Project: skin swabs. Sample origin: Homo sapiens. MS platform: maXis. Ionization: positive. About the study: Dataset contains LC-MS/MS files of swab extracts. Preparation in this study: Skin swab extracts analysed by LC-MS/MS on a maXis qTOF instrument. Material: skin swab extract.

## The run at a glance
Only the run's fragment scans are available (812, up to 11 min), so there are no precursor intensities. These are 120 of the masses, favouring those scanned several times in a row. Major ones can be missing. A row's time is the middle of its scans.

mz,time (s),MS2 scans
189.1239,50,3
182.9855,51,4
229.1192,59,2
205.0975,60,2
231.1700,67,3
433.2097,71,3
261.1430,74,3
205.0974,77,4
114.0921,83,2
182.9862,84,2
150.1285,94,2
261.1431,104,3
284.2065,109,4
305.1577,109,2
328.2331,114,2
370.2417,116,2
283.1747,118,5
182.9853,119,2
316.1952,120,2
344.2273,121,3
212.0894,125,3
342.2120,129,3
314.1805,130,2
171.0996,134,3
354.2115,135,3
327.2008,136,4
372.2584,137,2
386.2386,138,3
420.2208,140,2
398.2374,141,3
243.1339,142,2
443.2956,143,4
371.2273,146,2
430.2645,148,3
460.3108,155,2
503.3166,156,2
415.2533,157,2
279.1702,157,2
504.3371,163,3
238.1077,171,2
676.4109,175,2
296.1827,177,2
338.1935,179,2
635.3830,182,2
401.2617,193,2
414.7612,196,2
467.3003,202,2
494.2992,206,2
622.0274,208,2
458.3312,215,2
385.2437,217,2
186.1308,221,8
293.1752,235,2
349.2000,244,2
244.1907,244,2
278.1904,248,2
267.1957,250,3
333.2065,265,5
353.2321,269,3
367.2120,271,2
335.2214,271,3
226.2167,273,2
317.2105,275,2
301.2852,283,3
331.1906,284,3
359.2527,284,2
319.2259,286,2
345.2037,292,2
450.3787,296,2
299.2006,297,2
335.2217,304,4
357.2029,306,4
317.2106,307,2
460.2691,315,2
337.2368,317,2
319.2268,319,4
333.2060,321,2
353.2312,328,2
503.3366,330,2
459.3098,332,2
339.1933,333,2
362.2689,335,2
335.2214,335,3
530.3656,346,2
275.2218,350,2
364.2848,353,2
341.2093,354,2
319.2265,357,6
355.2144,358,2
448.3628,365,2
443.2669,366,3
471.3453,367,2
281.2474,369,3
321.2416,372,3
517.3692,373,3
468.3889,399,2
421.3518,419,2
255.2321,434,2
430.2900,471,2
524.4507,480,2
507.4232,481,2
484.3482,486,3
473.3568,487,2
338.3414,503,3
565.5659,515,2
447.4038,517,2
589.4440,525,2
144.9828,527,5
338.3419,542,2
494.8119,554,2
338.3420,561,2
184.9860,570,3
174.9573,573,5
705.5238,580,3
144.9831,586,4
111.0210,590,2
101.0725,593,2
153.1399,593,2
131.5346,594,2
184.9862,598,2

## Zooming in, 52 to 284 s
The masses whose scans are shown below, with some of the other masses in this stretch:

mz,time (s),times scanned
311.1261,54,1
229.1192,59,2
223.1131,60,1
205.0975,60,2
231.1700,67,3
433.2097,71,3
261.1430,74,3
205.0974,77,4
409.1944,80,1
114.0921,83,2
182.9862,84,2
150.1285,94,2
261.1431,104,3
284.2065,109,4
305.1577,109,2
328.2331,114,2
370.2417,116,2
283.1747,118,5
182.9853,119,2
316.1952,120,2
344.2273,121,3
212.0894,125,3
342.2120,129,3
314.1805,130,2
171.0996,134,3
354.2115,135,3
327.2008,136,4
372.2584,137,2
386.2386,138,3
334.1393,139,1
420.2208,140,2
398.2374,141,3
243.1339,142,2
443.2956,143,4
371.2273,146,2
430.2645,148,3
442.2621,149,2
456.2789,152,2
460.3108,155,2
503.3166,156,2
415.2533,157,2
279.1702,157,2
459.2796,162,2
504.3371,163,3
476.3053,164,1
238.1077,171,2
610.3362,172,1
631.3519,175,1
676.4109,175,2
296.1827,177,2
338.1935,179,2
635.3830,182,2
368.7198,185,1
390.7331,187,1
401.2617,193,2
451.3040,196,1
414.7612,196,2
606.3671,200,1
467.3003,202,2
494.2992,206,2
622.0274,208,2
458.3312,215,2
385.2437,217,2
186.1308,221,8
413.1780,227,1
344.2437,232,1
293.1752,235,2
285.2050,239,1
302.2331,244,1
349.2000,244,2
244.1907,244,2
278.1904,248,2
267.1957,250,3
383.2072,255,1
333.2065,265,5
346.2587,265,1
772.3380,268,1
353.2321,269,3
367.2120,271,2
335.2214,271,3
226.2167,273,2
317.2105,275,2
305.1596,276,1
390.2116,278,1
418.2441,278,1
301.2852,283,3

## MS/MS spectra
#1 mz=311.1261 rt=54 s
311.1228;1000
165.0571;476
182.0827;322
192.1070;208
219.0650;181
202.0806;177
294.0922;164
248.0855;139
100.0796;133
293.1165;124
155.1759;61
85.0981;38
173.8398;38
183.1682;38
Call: Mass differences fit H2O to 293.1165, C5H7NO3 to 182.0827. Tentatively Glutamyltyrosine, NC(CCC(=O)NC(Cc1ccc(O)cc1)C(=O)O)C(=O)O (C14H18N2O6, [M+H]+).

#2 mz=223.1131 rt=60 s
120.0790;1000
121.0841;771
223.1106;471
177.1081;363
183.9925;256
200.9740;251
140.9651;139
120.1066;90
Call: Mass differences fit CH2O2 to 177.1081. No confident formula. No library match.

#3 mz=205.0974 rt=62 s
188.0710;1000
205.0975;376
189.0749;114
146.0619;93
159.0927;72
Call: C11H12N2O2, seen as [M+H]+. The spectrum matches Tryptophan, NC(Cc1c[nH]c2ccccc12)C(=O)O (MSI level 2). Could also be O=C(O)CNCc1c[nH]c2ccccc12.

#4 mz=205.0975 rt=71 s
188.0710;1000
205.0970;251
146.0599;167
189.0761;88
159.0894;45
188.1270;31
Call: [M+H]+ of Tryptophan (C11H12N2O2); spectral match. NC(Cc1c[nH]c2ccccc12)C(=O)O Ambiguous: O=C(O)CNCc1c[nH]c2ccccc12 fits too.

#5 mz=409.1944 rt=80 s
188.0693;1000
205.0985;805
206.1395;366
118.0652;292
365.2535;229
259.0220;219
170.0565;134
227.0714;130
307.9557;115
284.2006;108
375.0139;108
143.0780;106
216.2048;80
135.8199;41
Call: Possibly a dimer of the ion at 205.0985. No confident formula. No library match.

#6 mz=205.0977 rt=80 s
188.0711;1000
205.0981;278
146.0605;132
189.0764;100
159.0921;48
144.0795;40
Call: [M+H]+ of Tryptophan (C11H12N2O2); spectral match. NC(Cc1c[nH]c2ccccc12)C(=O)O Could also be O=C(O)CNCc1c[nH]c2ccccc12.

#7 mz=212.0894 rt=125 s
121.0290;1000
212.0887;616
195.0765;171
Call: Ion C8H15NNaO4+, likely [M+Na]+ of C8H15NO4; structure open. This ion alone may not settle the call. (p = 0.92)

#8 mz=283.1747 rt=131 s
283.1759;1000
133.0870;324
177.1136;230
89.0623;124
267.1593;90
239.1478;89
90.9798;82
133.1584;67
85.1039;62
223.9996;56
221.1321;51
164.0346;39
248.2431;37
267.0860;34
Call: Ion formula C12H27O7+; adduct and structure open. (p = 0.94) Class: Organooxygen compounds. May be an in-source fragment.

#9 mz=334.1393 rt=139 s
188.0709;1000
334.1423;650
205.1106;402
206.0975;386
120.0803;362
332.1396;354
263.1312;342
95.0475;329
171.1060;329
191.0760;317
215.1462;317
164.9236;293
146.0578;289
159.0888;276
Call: [M+H]+ of C16H19N3O5; a weak lead is Golotimod, NC(CCC(=O)NC(Cc1c[nH]c2ccccc12)C(=O)O)C(=O)O or something close to it. (p = 0.60).
Candidates for C16H19N3O5 [M+H]+, with the chance of each:
  Golotimod, NC(CCC(=O)NC(Cc1c[nH]c2ccccc12)C(=O)O)C(=O)O: 0.29
  none of these: 0.71

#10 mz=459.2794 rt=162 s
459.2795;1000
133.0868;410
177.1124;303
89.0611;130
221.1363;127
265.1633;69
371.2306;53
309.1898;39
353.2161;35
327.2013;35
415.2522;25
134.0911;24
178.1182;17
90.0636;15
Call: Neutral formula C20H42O11 ([M+H]+); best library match decaethylene glycol, SMILES OCCOCCOCCOCCOCCOCCOCCOCCOCCOCCO.

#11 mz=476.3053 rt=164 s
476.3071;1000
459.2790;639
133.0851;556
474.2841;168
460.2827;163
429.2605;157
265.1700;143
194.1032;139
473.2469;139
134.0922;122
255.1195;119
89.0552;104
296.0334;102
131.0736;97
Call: Appears at about the same time as scan 10, and the two masses fit one molecule, C20H42O11, as [M+H]+ there and [M+NH4]+ here. So this ion is probably C20H46NO11+.

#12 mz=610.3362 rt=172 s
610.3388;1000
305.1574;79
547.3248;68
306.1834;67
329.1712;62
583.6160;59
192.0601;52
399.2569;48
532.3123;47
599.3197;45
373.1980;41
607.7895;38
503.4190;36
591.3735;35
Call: Tentative formulas, best first: C35H48NO8+ 0.13. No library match.

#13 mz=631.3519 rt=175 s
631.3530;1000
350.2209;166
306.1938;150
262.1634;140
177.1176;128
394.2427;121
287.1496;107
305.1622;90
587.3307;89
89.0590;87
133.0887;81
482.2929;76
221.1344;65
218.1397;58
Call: Small ions: 89.0590 C4H9O2+. No confident formula. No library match.

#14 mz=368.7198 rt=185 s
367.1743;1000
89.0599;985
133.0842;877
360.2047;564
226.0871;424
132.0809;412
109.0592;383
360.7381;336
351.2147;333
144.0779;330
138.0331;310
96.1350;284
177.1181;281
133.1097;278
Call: Small ions: 89.0599 C4H9O2+. No confident formula. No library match.

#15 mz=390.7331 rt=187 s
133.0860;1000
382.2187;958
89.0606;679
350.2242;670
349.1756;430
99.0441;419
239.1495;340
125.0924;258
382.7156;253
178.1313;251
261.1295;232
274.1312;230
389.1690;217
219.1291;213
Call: Small ions: 89.0606 C4H9O2+. No confident formula. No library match.

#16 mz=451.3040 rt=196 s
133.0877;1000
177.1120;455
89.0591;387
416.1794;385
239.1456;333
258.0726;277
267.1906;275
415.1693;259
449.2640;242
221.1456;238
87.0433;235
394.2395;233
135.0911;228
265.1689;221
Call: Small ions: 89.0591 C4H9O2+, 87.0433 C4H7O2+. No confident formula. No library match.

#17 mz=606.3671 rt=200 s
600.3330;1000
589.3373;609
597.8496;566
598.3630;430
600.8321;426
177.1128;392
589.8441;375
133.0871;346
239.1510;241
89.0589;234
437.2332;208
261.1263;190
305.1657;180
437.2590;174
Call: Mass differences fit NH3 to 589.3373. Small ions: 89.0589 C4H9O2+. No confident formula. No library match.

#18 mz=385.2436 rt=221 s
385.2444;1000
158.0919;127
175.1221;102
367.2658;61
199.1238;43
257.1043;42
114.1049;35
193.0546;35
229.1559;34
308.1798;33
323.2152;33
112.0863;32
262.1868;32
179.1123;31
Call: No confident formula. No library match.

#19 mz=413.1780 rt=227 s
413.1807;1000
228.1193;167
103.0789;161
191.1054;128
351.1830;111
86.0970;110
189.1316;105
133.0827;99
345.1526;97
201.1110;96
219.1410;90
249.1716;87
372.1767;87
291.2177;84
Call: Small ions: 86.0970 C5H12N+. No confident formula. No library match.

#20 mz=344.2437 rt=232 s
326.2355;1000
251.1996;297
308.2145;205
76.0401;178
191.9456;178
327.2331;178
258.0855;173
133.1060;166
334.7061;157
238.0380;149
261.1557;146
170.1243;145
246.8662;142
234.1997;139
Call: Mass differences fit H2O to 326.2355. Ion formula probably C18H34NO5+. (p = 0.83)

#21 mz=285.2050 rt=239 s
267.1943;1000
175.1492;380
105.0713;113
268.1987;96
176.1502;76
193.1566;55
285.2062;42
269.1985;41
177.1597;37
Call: Mass differences fit H2O to 267.1943. Tentatively the lipid MG 13:2 (C16H28O4, [M+H]+). (p = 0.51)

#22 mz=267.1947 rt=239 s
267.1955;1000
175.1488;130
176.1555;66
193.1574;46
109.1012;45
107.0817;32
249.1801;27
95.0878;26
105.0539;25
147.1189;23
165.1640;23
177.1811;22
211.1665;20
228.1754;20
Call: Ion formula probably C16H27O3+. (p = 0.79)

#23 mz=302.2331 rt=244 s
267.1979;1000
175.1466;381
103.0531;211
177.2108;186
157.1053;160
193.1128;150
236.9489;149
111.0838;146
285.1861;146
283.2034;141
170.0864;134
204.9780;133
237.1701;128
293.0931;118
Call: Elutes with scan 21, and the two masses fit one molecule, C16H28O4, as [M+H]+ there and [M+NH4]+ here. Going by this scan only: Mass differences fit H2O + NH3 to 267.1979. Tentative formulas, best first: C16H32NO4+ 0.32. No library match.

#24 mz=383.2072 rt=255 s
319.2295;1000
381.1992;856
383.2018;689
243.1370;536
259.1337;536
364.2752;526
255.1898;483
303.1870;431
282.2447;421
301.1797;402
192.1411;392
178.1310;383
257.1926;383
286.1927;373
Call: No confident formula. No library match.

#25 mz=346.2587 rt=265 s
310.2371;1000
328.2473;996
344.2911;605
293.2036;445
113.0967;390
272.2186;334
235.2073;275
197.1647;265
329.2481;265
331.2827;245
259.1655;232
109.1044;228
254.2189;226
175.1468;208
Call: Mass differences fit H2O to 328.2473, 2 H2O to 310.2371. Ion formula probably C18H36NO5+. Much of the strong signal is not assigned to this ion.

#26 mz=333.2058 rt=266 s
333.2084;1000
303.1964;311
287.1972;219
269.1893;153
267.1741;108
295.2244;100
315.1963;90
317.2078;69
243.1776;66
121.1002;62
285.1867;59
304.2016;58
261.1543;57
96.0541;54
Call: Ion formula C20H29O4+; adduct and structure open. (p = 0.99)

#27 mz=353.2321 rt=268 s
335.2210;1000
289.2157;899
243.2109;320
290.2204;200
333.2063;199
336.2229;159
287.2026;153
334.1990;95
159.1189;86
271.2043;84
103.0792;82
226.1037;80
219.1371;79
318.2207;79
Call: Ion formula C20H33O5+; adduct and structure open. (p = 0.99)

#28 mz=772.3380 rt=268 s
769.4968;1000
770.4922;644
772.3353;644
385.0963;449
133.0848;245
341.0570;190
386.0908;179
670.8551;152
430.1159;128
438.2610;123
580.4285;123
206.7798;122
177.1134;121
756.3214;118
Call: No confident formula. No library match.

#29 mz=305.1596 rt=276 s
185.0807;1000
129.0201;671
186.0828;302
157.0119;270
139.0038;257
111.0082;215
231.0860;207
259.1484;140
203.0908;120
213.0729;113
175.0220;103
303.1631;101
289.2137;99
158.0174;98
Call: Ion formula probably C14H25O7+. The call may need more than this one scan. (p = 0.53)

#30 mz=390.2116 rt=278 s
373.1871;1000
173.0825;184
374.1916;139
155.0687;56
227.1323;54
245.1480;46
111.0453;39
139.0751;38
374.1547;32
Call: Mass differences fit NH3 to 373.1871. No confident formula. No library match.

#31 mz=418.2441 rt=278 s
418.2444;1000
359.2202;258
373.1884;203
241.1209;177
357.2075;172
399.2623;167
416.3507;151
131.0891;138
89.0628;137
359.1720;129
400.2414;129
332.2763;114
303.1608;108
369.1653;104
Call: Mass differences fit C2H7N to 373.1884, C3H9N to 359.1720. No confident formula. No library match.

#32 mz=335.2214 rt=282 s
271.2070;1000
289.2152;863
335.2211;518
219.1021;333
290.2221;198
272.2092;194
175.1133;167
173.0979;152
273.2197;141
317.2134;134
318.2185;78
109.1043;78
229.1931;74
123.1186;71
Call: Ion C20H31O4+, likely [M+H]+ of C20H30O4; structure open. (p = 0.81)

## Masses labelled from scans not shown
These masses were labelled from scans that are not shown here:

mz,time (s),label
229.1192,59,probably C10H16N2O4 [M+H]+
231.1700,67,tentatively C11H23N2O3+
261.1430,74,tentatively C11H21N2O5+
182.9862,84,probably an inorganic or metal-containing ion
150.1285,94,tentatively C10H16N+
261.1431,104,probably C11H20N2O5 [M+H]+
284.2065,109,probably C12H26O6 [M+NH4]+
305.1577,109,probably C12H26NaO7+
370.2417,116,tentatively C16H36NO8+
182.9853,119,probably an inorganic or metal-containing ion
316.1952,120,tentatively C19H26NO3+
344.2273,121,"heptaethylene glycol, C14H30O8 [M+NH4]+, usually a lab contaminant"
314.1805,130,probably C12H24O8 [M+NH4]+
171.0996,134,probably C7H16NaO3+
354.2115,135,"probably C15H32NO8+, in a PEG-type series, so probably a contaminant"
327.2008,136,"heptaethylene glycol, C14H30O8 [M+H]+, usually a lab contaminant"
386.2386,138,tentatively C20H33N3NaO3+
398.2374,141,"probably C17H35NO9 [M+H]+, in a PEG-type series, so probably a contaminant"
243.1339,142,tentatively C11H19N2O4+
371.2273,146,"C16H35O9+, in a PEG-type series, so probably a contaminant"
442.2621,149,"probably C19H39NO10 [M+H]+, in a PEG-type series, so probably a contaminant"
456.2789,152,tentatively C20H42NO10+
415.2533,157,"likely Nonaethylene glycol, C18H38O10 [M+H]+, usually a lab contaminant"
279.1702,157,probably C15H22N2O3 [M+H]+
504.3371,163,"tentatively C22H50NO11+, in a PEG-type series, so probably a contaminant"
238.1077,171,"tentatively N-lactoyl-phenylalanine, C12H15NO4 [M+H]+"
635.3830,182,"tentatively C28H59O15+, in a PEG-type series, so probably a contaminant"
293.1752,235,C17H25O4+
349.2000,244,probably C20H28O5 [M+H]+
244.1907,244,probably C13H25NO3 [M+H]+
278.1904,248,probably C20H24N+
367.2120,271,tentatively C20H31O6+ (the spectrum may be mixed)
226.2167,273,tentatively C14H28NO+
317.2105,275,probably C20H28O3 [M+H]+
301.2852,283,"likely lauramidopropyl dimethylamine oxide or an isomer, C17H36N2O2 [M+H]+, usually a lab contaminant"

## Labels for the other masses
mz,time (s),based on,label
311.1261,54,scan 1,"tentatively Glutamyltyrosine, C14H18N2O6 [M+H]+"
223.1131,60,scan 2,unknown
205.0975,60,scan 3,"putatively Tryptophan or an isomer, C11H12N2O2 [M+H]+"
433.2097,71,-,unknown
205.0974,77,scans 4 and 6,"putatively Tryptophan or an isomer, C11H12N2O2 [M+H]+"
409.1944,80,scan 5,unknown
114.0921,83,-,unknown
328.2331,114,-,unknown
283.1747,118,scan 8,"C12H27O7+, in a PEG-type series, so probably a contaminant"
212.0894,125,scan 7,probably C8H15NO4 [M+Na]+
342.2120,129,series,"probably a PEG-type polymer or detergent, in a series 44.026 Da apart in neutral mass"
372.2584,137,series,"probably a PEG-type polymer or detergent, in a series 44.026 Da apart in neutral mass"
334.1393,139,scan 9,"tentatively Golotimod or an isomer, C16H19N3O5 [M+H]+"
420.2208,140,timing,"probably [M+Na]+ of the molecule that gives 398.2374 (C17H35NO9), in a PEG-type series, so probably a contaminant"
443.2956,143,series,"probably a PEG-type polymer or detergent, in a series 44.026 Da apart in neutral mass"
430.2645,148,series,"probably a PEG-type polymer or detergent, in a series 44.026 Da apart in neutral mass"
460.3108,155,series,"probably a PEG-type polymer or detergent, in a series 44.026 Da apart in neutral mass"
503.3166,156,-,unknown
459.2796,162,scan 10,"putatively decaethylene glycol, C20H42O11 [M+H]+, usually a lab contaminant"
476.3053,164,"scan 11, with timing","probably [M+NH4]+ of the molecule that gives 459.2796 (putatively decaethylene glycol), usually a lab contaminant"
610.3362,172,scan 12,unknown
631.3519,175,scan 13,unknown
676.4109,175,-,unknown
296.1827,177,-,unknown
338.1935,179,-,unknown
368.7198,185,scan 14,unknown
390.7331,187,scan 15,unknown
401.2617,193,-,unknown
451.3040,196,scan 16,unknown
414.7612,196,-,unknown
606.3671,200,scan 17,unknown
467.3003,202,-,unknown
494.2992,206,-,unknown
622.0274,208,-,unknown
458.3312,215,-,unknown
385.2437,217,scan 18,unknown
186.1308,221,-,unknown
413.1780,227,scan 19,unknown
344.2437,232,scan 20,tentatively C18H34NO5+
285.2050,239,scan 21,"tentatively MG 13:2, C16H28O4 [M+H]+"
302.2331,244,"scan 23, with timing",probably [M+NH4]+ of the molecule that gives 285.2050 (tentatively MG 13:2)
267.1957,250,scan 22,tentatively C16H27O3+
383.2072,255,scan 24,unknown
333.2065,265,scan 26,C20H29O4+
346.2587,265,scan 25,tentatively C18H36NO5+ (the spectrum may be mixed)
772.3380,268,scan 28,unknown
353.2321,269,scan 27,C20H33O5+
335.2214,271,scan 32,probably C20H30O4 [M+H]+
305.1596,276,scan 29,tentatively C14H25O7+
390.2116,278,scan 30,unknown
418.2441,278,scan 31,unknown

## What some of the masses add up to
- At 141 s, 2 masses probably come from one molecule, C17H35NO9, in a PEG-type series, so probably a contaminant: 398.2374 [M+H]+ and 420.2208 [M+Na]+.
- At 162 s, 2 masses probably come from one molecule, putatively decaethylene glycol (C20H42O11), usually a lab contaminant: 459.2796 [M+H]+ and 476.3053 [M+NH4]+.
- At 239 s, 2 masses probably come from one molecule, tentatively MG 13:2 (C16H28O4): 285.2050 [M+H]+ and 302.2331 [M+NH4]+.